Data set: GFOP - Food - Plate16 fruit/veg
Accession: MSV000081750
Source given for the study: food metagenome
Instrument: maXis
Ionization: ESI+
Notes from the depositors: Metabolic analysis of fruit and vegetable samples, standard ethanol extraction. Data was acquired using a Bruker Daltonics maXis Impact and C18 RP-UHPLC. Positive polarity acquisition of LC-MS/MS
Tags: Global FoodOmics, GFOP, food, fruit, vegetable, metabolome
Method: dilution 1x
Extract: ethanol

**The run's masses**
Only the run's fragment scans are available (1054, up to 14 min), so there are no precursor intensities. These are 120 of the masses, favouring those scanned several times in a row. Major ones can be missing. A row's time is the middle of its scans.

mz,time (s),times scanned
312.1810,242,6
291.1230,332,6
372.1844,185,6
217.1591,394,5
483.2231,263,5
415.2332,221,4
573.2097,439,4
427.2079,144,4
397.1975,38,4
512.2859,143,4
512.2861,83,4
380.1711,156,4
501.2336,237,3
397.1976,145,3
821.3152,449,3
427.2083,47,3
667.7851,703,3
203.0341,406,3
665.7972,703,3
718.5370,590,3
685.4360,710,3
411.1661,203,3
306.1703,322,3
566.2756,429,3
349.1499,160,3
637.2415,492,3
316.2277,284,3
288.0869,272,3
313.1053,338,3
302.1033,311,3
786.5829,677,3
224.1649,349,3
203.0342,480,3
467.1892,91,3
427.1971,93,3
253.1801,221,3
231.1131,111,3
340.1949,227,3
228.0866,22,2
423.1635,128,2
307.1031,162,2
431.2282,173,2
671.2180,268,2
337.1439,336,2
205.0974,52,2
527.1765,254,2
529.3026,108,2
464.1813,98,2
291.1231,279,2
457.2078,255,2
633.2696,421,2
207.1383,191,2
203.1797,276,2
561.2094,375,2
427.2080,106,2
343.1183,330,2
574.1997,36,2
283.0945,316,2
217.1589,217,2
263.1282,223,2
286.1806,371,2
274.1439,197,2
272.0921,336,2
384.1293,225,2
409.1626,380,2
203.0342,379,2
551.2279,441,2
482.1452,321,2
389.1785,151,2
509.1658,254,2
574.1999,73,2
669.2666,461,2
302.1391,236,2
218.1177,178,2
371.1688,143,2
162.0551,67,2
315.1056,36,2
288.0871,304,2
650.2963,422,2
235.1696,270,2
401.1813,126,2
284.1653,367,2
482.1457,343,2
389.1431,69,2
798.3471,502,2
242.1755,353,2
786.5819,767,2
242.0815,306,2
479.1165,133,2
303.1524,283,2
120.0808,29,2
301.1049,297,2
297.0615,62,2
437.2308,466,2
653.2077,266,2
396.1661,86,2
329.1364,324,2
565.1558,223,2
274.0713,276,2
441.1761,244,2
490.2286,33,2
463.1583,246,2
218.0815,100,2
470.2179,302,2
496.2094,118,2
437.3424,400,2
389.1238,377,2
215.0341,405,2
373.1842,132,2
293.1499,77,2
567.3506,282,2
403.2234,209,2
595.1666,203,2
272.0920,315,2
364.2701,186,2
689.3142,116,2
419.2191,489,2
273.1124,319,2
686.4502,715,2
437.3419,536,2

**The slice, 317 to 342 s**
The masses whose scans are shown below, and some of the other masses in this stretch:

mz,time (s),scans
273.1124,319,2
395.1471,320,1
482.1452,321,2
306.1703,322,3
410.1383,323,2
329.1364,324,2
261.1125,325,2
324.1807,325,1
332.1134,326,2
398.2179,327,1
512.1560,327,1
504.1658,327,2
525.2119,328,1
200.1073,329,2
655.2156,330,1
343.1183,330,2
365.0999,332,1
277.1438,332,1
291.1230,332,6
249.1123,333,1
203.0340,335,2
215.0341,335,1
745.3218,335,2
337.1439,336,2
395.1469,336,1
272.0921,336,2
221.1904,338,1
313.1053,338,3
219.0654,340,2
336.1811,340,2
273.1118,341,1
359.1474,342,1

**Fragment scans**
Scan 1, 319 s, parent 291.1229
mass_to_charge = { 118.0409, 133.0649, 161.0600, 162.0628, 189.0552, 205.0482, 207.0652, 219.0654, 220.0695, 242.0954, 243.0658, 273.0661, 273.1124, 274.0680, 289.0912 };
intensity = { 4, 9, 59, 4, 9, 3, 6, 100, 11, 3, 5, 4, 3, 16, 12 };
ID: Ion C16H19O5+, likely [M+H]+ of C16H18O5; structure open. (p = 0.81). Likely class: Coumarins and derivatives.
Assigned peaks: 133.0649 C9H9O+ (C7H10O4 lost) | 161.0600 C10H9O2+ (C6H10O3 lost) | 189.0552 C11H9O3+ (C5H10O2 lost) | 207.0652 C11H11O4+ (C5H8O lost) | 219.0654 C12H11O4+ (C4H8O lost) | 243.0658 C14H11O4+
Candidates, with the chance of each: 10% Isosibiricin, COc1cc(OC)c2ccc(=O)oc2c1CC(=O)C(C)C as [M+H]+ | 4% Sibiricin, COc1cc(OC)c2ccc(=O)oc2c1CC1OC1(C)C as [M+H]+ | 3% Isomexoticin, COc1cc(OC)c2ccc(=O)oc2c1CC(O)C(C)(C)O as [M+H-H2O]+ | 83% other

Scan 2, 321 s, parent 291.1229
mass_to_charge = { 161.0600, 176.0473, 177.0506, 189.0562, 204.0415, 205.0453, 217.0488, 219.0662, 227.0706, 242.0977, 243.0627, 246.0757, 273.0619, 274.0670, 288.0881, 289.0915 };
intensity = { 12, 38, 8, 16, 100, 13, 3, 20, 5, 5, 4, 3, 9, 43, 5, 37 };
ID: Ion C16H19O5+, likely [M+H]+ of C16H18O5; structure open. (p = 0.98). Likely class: Coumarins and derivatives.
Assigned peaks: 161.0600 C10H9O2+ (C6H10O3 lost) | 176.0473 C10H8O3+• | 204.0415 C11H8O4+• | 227.0706 C14H11O3+
Candidates for C16H18O5 [M+H]+, with the chance of each: 9% COc1cc2ccc(=O)oc2c(CC=C(C)CO)c1OC (in silico) | 8% C=C(C)C(O)Cc1c(OC)cc(OC)c2ccc(=O)oc12 | 3% 5,6-dimethoxy-8-(3-methyl-2-oxobutyl)chromen-2-one, COc1cc(CC(=O)C(C)C)c2oc(=O)ccc2c1OC | 80% other

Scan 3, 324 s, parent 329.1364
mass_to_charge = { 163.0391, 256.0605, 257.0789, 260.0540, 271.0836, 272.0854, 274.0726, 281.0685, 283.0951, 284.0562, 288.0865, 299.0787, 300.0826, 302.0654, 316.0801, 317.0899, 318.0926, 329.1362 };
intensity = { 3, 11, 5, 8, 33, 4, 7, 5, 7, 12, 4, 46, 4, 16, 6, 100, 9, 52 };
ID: Composition C17H22NaO5+; not identified further. Another ion of the same compound would help confirm this. Much of the strong signal is not assigned to this ion.

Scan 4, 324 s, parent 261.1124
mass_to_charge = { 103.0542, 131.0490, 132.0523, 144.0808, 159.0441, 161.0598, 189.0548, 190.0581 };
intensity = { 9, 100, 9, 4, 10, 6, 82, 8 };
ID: Composition C15H17O4+; not identified further. (p = 1.00). Likely class: Coumarins and derivatives. May be an in-source fragment.
Assigned peaks: 103.0542 C8H7+ (C7H10O4 lost) | 131.0490 C9H7O+ (C6H10O3 lost) | 159.0441 C10H7O2+ (C5H10O2 lost) | 161.0598 C10H9O2+ (C5H8O2 lost) | 189.0548 C11H9O3+ (C4H8O lost)

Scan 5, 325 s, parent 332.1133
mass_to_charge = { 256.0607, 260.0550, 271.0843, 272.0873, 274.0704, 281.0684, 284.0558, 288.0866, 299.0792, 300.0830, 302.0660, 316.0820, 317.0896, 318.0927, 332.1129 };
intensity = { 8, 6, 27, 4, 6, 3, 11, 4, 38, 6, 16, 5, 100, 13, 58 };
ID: Ion C17H18NO6+, likely [M+H]+ of C17H17NO6; structure open. (p = 1.00). Likely class: Quinolines and derivatives.
Assigned peaks: 256.0607 C14H10NO4+ (C3H8O2 lost) | 260.0550 C13H10NO5+ (C4H8O lost) | 271.0843 C15H13NO4+• | 274.0704 C14H12NO5+ (C3H6O lost) | 284.0558 C15H10NO5+ | 299.0792 C16H13NO5+• | 302.0660 C15H12NO6+ (C2H6 lost) | 316.0820 C16H14NO6+ (CH4 lost) | 317.0896 C16H15NO6+• | 332.1129 C17H18NO6+ (precursor)
Candidates for C17H17NO6 [M+H]+, with the chance of each: 5% 1,6-dihydroxy-2,3,5-trimethoxy-10-methylacridin-9-one, COc1cc2c(c(O)c1OC)c(=O)c1ccc(O)c(OC)c1n2C | 4% Cuspanine, COc1cc2[nH]c3c(OC)c(OC)ccc3c(=O)c2c(O)c1OC | 4% Atalafoline, COc1ccc2c(=O)c3c(O)c(OC)c(O)cc3n(C)c2c1OC | 87% other

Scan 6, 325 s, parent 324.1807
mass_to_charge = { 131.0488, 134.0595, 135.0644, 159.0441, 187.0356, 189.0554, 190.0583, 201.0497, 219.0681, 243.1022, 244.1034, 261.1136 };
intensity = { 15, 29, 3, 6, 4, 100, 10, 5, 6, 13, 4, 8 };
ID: Composition C17H26NO5+; not identified further. Much of the strong signal is not assigned to this ion.

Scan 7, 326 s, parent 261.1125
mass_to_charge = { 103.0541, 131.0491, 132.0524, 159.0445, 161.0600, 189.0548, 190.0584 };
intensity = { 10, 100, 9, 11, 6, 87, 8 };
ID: Composition C15H17O4+; not identified further. (p = 1.00). Likely class: Coumarins and derivatives. May be an in-source fragment.
Assigned peaks: 103.0541 C8H7+ (C7H10O4 lost) | 131.0491 C9H7O+ (C6H10O3 lost) | 159.0445 C10H7O2+ (C5H10O2 lost) | 161.0600 C10H9O2+ (C5H8O2 lost) | 189.0548 C11H9O3+ (C4H8O lost)

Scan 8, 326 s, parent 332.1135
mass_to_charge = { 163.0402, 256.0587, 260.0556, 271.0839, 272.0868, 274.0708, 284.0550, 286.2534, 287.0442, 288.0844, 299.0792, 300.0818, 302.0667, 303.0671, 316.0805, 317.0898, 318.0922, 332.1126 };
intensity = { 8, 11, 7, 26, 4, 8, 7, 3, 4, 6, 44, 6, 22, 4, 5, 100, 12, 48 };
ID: Ion C17H18NO6+, likely [M+H]+ of C17H17NO6; structure open. (p = 0.99). Likely class: Quinolines and derivatives.
Assigned peaks: 260.0556 C13H10NO5+ (C4H8O lost) | 271.0839 C15H13NO4+• | 274.0708 C14H12NO5+ (C3H6O lost) | 284.0550 C15H10NO5+ | 299.0792 C16H13NO5+• | 302.0667 C15H12NO6+ (C2H6 lost) | 316.0805 C16H14NO6+ (CH4 lost) | 317.0898 C16H15NO6+• | 332.1126 C17H18NO6+ (precursor)
Candidates for C17H17NO6 [M+H]+, with the chance of each: 5% 1,6-dihydroxy-2,3,5-trimethoxy-10-methylacridin-9-one, COc1cc2c(c(O)c1OC)c(=O)c1ccc(O)c(OC)c1n2C | 4% Cuspanine, COc1cc2[nH]c3c(OC)c(OC)ccc3c(=O)c2c(O)c1OC | 4% Atalafoline, COc1ccc2c(=O)c3c(O)c(OC)c(O)cc3n(C)c2c1OC | 87% other

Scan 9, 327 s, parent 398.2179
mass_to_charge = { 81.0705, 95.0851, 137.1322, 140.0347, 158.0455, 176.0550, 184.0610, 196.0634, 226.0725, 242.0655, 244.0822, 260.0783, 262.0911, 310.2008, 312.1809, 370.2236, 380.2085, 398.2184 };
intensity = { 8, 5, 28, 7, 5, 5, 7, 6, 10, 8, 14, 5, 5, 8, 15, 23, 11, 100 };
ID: Composition C20H32NO7+; not identified further. (p = 0.91).
Assigned peaks: 81.0705 C6H9+ | 95.0851 C7H11+ | 137.1322 C10H17+ | 140.0347 C6H6NO3+ | 158.0455 C6H8NO4+ | 176.0550 C6H10NO5+ | 184.0610 C8H10NO4+ | 242.0655 C10H12NO6+ (C10H20O lost) | 244.0822 C10H14NO6+ (C10H18O lost) | 262.0911 C10H16NO7+ (C10H16 lost) | 310.2008 C17H28NO4+ (C3H4O3 lost) | 312.1809 C16H26NO5+ (C4H6O2 lost) | 370.2236 C19H32NO6+ (CO lost) | 398.2184 C20H32NO7+ (precursor)

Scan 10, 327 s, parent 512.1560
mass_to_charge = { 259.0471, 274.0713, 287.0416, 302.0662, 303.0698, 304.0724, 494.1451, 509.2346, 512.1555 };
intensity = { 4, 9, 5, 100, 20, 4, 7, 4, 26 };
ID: Precursor ion composition C26H26NO10+; no structure assigned.
Assigned peaks: 274.0713 C14H12NO5+ | 302.0662 C15H12NO6+ | 494.1451 C26H24NO9+ (H2O lost) | 512.1555 C26H26NO10+ (precursor)

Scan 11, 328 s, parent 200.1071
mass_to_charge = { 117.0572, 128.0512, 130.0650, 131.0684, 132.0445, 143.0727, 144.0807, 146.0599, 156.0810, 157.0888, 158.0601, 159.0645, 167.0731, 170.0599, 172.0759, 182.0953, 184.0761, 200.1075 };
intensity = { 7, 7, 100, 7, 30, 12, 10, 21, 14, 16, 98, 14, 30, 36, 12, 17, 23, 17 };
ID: Ion C13H14NO+, likely [M+H]+ of C13H13NO; structure open. (p = 0.72).
Assigned peaks: 130.0650 C9H8N+ (C4H6O lost) | 132.0445 C8H6NO+ (C5H8 lost) | 143.0727 C10H9N+• | 144.0807 C10H10N+ (C3H4O lost) | 146.0599 C9H8NO+ (C4H6 lost) | 156.0810 C11H10N+ (C2H4O lost) | 157.0888 C11H11N+• | 158.0601 C10H8NO+ (C3H6 lost) | 167.0731 C12H9N+• | 170.0599 C11H8NO+ (C2H6 lost) | 172.0759 C11H10NO+ (C2H4 lost) | 184.0761 C12H10NO+ (CH4 lost) | 200.1075 C13H14NO+ (precursor)
Candidates for C13H13NO [M+H]+, with the chance of each: 18% 3-(3'-Methyl-2'-butenylidene)-2-indolinone, CC(C)=CC=C1C(=O)Nc2ccccc21 | 14% 2-(3-methylbut-2-enylidene)-1H-indol-3-one, CC(C)=CC=C1Nc2ccccc2C1=O | 6% 7,7-dimethyl-1H-pyrano[2,3-g]indole, CC1(C)C=Cc2c(ccc3cc[nH]c23)O1 | 62% other

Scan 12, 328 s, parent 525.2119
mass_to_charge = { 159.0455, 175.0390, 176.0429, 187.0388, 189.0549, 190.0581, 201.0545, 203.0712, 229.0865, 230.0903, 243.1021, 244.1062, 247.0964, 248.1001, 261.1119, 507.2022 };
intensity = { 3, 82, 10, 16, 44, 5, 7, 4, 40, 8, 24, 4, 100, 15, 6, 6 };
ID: Ion C29H33O9+, likely [M+H]+ of C29H32O9; structure open. (p = 0.89). Likely class: Coumarins and derivatives.
Assigned peaks: 175.0390 C10H7O3+ | 187.0388 C11H7O3+ | 189.0549 C11H9O3+ | 201.0545 C12H9O3+ | 229.0865 C14H13O3+ | 243.1021 C15H15O3+ | 247.0964 C14H15O4+ | 261.1119 C15H17O4+ | 507.2022 C29H31O8+ (H2O lost)
Candidates for C29H32O9 [M+H]+, with the chance of each: 16% COc1ccc2ccc(=O)oc2c1CC(OC(Cc1c(O)ccc2ccc(=O)oc12)C(C)(C)O)C(C)(C)O (in silico) | 84% other

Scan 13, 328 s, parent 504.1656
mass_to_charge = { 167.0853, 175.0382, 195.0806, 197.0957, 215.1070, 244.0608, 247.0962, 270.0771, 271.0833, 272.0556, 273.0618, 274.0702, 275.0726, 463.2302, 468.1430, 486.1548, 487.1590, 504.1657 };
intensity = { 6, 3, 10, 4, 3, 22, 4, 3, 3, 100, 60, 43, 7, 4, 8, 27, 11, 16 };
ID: Formula only (level 4): C21H22FN7O7, [M+H]+.
Assigned peaks: 167.0853 C13H11+ | 197.0957 C14H13O+ | 247.0962 C14H15O4+ | 468.1430 C21H19FN7O5+ (2 H2O lost) | 486.1548 C21H21FN7O6+ (H2O lost) | 504.1657 C21H23FN7O7+ (precursor)

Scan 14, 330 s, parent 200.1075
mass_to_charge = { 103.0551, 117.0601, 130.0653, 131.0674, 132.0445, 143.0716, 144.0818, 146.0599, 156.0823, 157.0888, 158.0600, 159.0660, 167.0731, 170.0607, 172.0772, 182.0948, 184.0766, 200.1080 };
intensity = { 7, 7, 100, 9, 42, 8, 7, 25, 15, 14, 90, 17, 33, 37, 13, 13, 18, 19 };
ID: Composition C13H14NO+; not identified further. (p = 0.99).
Assigned peaks: 103.0551 C8H7+ (C5H7NO lost) | 130.0653 C9H8N+ (C4H6O lost) | 132.0445 C8H6NO+ (C5H8 lost) | 146.0599 C9H8NO+ (C4H6 lost) | 157.0888 C11H11N+• | 158.0600 C10H8NO+ (C3H6 lost) | 167.0731 C12H9N+• | 170.0607 C11H8NO+ (C2H6 lost) | 184.0766 C12H10NO+ (CH4 lost) | 200.1080 C13H14NO+ (precursor)
Candidates for C13H13NO [M+H]+, with the chance of each: 10% 3-(3'-Methyl-2'-butenylidene)-2-indolinone, CC(C)=CC=C1C(=O)Nc2ccccc21 | 8% 7,7-dimethyl-1H-pyrano[2,3-g]indole, CC1(C)C=Cc2c(ccc3cc[nH]c23)O1 | 8% 2-(3-methylbut-2-enylidene)-1H-indol-3-one, CC(C)=CC=C1Nc2ccccc2C1=O | 74% other

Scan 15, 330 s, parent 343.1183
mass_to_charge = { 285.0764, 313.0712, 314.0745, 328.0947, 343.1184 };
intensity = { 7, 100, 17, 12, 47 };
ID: Putatively 6-Demethoxytangeretin (C19H18O6, [M+H]+): o1c(-c2ccc(OC)cc2)cc(=O)c2c(OC)cc(OC)c(OC)c12. Compound class: Phenylpropanoids and polyketides / Flavonoids.
Assigned peaks: 285.0764 C16H13O5+ (C3H6O lost) | 313.0712 C17H13O6+ (C2H6 lost) | 328.0947 C18H16O6+• | 343.1184 C19H19O6+ (precursor)

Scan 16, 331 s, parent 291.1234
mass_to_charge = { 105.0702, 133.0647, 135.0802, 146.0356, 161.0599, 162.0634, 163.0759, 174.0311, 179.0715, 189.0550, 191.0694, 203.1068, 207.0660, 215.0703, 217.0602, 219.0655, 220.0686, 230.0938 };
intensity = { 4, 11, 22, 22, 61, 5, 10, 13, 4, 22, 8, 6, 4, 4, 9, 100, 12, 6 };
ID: Ion C16H19O5+, likely [M+H]+ of C16H18O5; structure open. (p = 0.97). Likely class: Coumarins and derivatives.
Assigned peaks: 105.0702 C8H9+ (C8H10O5 lost) | 133.0647 C9H9O+ (C7H10O4 lost) | 135.0802 C9H11O+ (C7H8O4 lost) | 146.0356 C9H6O2+• | 161.0599 C10H9O2+ (C6H10O3 lost) | 163.0759 C10H11O2+ (C6H8O3 lost) | 174.0311 C10H6O3+• | 189.0550 C11H9O3+ (C5H10O2 lost) | 191.0694 C11H11O3+ (C5H8O2 lost) | 203.1068 C13H15O2+ (C3H4O3 lost) | 207.0660 C11H11O4+ (C5H8O lost) | 219.0655 C12H11O4+ (C4H8O lost)

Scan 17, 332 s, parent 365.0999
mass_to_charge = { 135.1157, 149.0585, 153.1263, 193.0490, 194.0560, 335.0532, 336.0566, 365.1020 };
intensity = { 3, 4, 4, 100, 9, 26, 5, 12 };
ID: Comes out with scan 15, and together they fit one molecule, C19H18O6, as [M+H]+ there and [M+Na]+ here. [M+Na]+ of C19H18O6; probably 6-Demethoxytangeretin, COc1ccc(-c2cc(=O)c3c(OC)cc(OC)c(OC)c3o2)cc1 or a near isomer. (p = 0.88). Likely class: Flavonoids. Another ion of the same compound would help confirm this.
Assigned peaks: 193.0490 C10H9O4+ (C9H9NaO2 lost) | 335.0532 C17H12NaO6+ (C2H6 lost) | 365.1020 C19H18NaO6+ (precursor)

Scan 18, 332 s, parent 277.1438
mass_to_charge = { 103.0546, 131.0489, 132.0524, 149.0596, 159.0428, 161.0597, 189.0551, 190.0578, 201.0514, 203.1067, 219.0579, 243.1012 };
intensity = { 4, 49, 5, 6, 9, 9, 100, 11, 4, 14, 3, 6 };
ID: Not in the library, but it fragments like Meranzin (COc1ccc2ccc(=O)oc2c1CC(O)C(C)(C)O) offset by -1.9793 = +CH2 -O. Ion C16H21O4+, neutral C16H20O4. Treat the relationship as a lead only.
Assigned peaks: 131.0489 C9H7O+ (C7H14O3 lost) | 161.0597 C10H9O2+ (C6H12O2 lost) | 189.0551 C11H9O3+ (C5H12O lost) | 243.1012 C15H15O3+

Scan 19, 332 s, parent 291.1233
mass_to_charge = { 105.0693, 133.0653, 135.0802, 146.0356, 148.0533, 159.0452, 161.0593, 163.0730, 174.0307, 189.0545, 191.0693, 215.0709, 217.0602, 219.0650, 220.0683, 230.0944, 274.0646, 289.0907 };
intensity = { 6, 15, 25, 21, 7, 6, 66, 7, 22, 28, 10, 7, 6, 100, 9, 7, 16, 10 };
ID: Ion C16H19O5+, likely [M+H]+ of C16H18O5; structure open. (p = 0.96). Likely class: Coumarins and derivatives.
Assigned peaks: 105.0693 C8H9+ (C8H10O5 lost) | 133.0653 C9H9O+ (C7H10O4 lost) | 135.0802 C9H11O+ (C7H8O4 lost) | 146.0356 C9H6O2+• | 161.0593 C10H9O2+ (C6H10O3 lost) | 174.0307 C10H6O3+• | 189.0545 C11H9O3+ (C5H10O2 lost) | 191.0693 C11H11O3+ (C5H8O2 lost) | 215.0709 C13H11O3+ (C3H8O2 lost) | 219.0650 C12H11O4+ (C4H8O lost)

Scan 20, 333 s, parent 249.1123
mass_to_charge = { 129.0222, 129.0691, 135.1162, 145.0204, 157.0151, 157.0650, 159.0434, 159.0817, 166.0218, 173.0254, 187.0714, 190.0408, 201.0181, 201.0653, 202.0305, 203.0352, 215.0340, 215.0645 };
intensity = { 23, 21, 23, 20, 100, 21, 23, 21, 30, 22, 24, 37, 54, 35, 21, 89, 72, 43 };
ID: By mass alone: 135.1162 C10H15+. No confident formula. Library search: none.

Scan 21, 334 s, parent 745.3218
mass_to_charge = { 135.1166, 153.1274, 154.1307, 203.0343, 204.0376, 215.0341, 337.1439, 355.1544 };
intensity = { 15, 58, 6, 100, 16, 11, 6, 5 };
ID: Composition C42H49O12+; not identified further. (p = 1.00). Likely class: Coumarins and derivatives.
Assigned peaks: 135.1166 C10H15+ | 153.1274 C10H17O+ | 203.0343 C11H7O4+ | 215.0341 C12H7O4+ | 337.1439 C21H21O4+ | 355.1544 C21H23O5+

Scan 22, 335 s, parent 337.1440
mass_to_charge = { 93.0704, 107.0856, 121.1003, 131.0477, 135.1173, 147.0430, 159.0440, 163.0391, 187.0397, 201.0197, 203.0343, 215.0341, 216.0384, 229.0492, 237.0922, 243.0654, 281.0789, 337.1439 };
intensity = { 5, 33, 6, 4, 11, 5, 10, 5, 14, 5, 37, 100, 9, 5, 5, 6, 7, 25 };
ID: Composition C21H21O4+; not identified further. (p = 1.00).
Assigned peaks: 93.0704 C7H9+ | 107.0856 C8H11+ | 121.1003 C9H13+ | 135.1173 C10H15+ | 159.0440 C10H7O2+ (C11H14O2 lost) | 163.0391 C9H7O3+ (C12H14O lost) | 187.0397 C11H7O3+ (C10H14O lost) | 203.0343 C11H7O4+ (C10H14 lost) | 215.0341 C12H7O4+ (C9H14 lost) | 229.0492 C13H9O4+ (C8H12 lost) | 243.0654 C14H11O4+ (C7H10 lost) | 337.1439 C21H21O4+ (precursor)

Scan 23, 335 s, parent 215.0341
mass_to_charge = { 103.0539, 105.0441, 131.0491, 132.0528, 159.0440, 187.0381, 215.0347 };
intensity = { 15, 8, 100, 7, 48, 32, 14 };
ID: Composition C12H7O4+; not identified further. (p = 1.00).
Assigned peaks: 131.0491 C9H7O+ (C3O3 lost) | 159.0440 C10H7O2+ (C2O2 lost) | 187.0381 C11H7O3+ (CO lost) | 215.0347 C12H7O4+ (precursor)

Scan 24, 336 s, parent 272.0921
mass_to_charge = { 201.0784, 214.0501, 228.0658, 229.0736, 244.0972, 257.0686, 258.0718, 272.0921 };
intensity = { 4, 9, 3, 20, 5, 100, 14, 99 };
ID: Ion C15H14NO4+, likely [M+H]+ of C15H13NO4; structure open. (p = 0.98).
Assigned peaks: 214.0501 C12H8NO3+ (C3H6O lost) | 229.0736 C13H11NO3+• | 244.0972 C14H14NO3+ (CO lost) | 257.0686 C14H11NO4+• | 272.0921 C15H14NO4+ (precursor)

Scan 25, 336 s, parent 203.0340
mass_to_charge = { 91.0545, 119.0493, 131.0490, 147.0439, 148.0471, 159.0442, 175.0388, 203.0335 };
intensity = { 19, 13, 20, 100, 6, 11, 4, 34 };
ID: Composition C11H7O4+; not identified further. (p = 1.00). Likely class: Coumarins and derivatives.
Assigned peaks: 119.0493 C8H7O+ (C3O3 lost) | 131.0490 C9H7O+ (C2O3 lost) | 147.0439 C9H7O2+ (C2O2 lost) | 159.0442 C10H7O2+ (CO2 lost) | 203.0335 C11H7O4+ (precursor)

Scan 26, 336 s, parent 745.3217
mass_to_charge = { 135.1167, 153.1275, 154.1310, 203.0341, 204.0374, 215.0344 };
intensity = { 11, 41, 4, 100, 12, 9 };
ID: Composition C42H49O12+; not identified further. (p = 1.00). Likely class: Coumarins and derivatives.
Assigned peaks: 135.1167 C10H15+ | 153.1275 C10H17O+ | 203.0341 C11H7O4+ | 215.0344 C12H7O4+

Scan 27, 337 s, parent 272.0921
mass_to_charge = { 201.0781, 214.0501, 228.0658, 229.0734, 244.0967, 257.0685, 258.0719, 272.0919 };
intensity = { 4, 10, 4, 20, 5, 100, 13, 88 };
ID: Ion C15H14NO4+, likely [M+H]+ of C15H13NO4; structure open. (p = 0.98).
Assigned peaks: 214.0501 C12H8NO3+ (C3H6O lost) | 229.0734 C13H11NO3+• | 244.0967 C14H14NO3+ (CO lost) | 257.0685 C14H11NO4+• | 272.0919 C15H14NO4+ (precursor)
Candidates for C15H13NO4 [M+H]+, with the chance of each: 10% 6,8-dimethoxy-3-methyl-9H-carbazole-1,4-dione, COc1cc(OC)c2[nH]c3c(c2c1)C(=O)C(C)=CC3=O | 7% 5,7-dimethoxy-3-methyl-9H-carbazole-1,4-dione, COc1cc(OC)c2c3c([nH]c2c1)C(=O)C=C(C)C3=O | 4% 3,6-dimethoxy-2-methyl-9H-carbazole-1,4-dione, COC1=C(C)C(=O)c2[nH]c3ccc(OC)cc3c2C1=O | 3% 8-hydroxy-3,7-dimethoxy-4-methylindeno[1,2-b]pyridin-5-one, COc1cc2c(cc1O)-c1ncc(OC)c(C)c1C2=O | 76% other

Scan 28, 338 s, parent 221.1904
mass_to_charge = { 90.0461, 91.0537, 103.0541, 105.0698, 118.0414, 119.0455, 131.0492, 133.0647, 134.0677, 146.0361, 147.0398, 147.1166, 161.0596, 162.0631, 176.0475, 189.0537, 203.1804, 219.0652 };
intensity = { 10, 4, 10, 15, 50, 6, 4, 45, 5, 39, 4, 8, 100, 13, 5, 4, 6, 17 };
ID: Ion C15H25O+, likely [M+H]+ of C15H24O; structure open. Much of the strong signal is not assigned to this ion.

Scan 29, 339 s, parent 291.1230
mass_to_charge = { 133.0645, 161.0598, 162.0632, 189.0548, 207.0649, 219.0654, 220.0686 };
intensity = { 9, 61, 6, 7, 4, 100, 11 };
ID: Ion C16H19O5+, likely [M+H]+ of C16H18O5; structure open. (p = 0.84). Likely class: Coumarins and derivatives.
Assigned peaks: 133.0645 C9H9O+ (C7H10O4 lost) | 161.0598 C10H9O2+ (C6H10O3 lost) | 189.0548 C11H9O3+ (C5H10O2 lost) | 219.0654 C12H11O4+ (C4H8O lost)
Candidates, with the chance of each: 10% Isosibiricin, COc1cc(OC)c2ccc(=O)oc2c1CC(=O)C(C)C as [M+H]+ | 4% Sibiricin, COc1cc(OC)c2ccc(=O)oc2c1CC1OC1(C)C as [M+H]+ | 3% Isomexoticin, COc1cc(OC)c2ccc(=O)oc2c1CC(O)C(C)(C)O as [M+H-H2O]+ | 83% other

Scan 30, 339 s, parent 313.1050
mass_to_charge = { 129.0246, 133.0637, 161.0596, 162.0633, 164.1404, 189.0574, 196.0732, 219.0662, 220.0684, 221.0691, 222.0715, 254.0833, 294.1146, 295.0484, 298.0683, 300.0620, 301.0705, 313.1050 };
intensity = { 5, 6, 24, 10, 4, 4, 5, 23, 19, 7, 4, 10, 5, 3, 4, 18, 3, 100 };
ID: Ion formula probably C16H18NaO5+.

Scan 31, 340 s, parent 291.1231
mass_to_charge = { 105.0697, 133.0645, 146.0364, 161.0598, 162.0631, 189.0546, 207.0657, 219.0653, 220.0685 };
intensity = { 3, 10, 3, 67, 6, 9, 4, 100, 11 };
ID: Ion C16H19O5+, likely [M+H]+ of C16H18O5; structure open. (p = 0.84). Likely class: Coumarins and derivatives.
Assigned peaks: 133.0645 C9H9O+ (C7H10O4 lost) | 161.0598 C10H9O2+ (C6H10O3 lost) | 189.0546 C11H9O3+ (C5H10O2 lost) | 219.0653 C12H11O4+ (C4H8O lost)
Candidates, with the chance of each: 10% Isosibiricin, COc1cc(OC)c2ccc(=O)oc2c1CC(=O)C(C)C as [M+H]+ | 4% Sibiricin, COc1cc(OC)c2ccc(=O)oc2c1CC1OC1(C)C as [M+H]+ | 3% Isomexoticin, COc1cc(OC)c2ccc(=O)oc2c1CC(O)C(C)(C)O as [M+H-H2O]+ | 83% other

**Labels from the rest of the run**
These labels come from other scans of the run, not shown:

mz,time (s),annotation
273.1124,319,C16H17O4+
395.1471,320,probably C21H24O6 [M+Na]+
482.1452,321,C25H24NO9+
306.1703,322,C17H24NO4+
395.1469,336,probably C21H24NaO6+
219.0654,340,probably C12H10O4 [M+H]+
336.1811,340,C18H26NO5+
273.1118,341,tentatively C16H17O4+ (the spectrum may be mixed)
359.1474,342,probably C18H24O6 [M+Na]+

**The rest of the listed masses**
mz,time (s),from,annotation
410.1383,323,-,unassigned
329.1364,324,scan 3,probably C17H22NaO5+ (the spectrum may be mixed)
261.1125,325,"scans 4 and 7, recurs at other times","C15H17O4+ (perhaps background, or a peak's tail)"
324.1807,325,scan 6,probably C17H26NO5+ (the spectrum may be mixed)
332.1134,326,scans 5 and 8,probably C17H17NO6 [M+H]+
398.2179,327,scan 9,C20H32NO7+
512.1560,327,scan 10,C26H26NO10+
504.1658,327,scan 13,probably C21H22FN7O7 [M+H]+
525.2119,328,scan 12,probably C29H32O9 [M+H]+
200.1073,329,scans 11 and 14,probably C13H13NO [M+H]+
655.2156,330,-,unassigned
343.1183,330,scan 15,"putatively 6-Demethoxytangeretin, C19H18O6 [M+H]+"
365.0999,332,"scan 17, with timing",probably [M+Na]+ of the molecule that gives 343.1183 (putatively 6-Demethoxytangeretin)
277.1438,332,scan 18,C16H21O4+
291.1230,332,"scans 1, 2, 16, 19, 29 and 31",probably C16H18O5 [M+H]+
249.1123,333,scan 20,unassigned
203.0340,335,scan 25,C11H7O4+
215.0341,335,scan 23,C12H7O4+
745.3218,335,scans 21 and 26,C42H49O12+
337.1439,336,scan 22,C21H21O4+
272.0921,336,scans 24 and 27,probably C15H13NO4 [M+H]+
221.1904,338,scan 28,probably C15H24O [M+H]+ (the spectrum may be mixed)
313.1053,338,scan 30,tentatively C16H18NaO5+

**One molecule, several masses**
- At 330 s, 2 masses probably come from one molecule, putatively 6-Demethoxytangeretin (C19H18O6): 343.1183 [M+H]+ and 365.0999 [M+Na]+.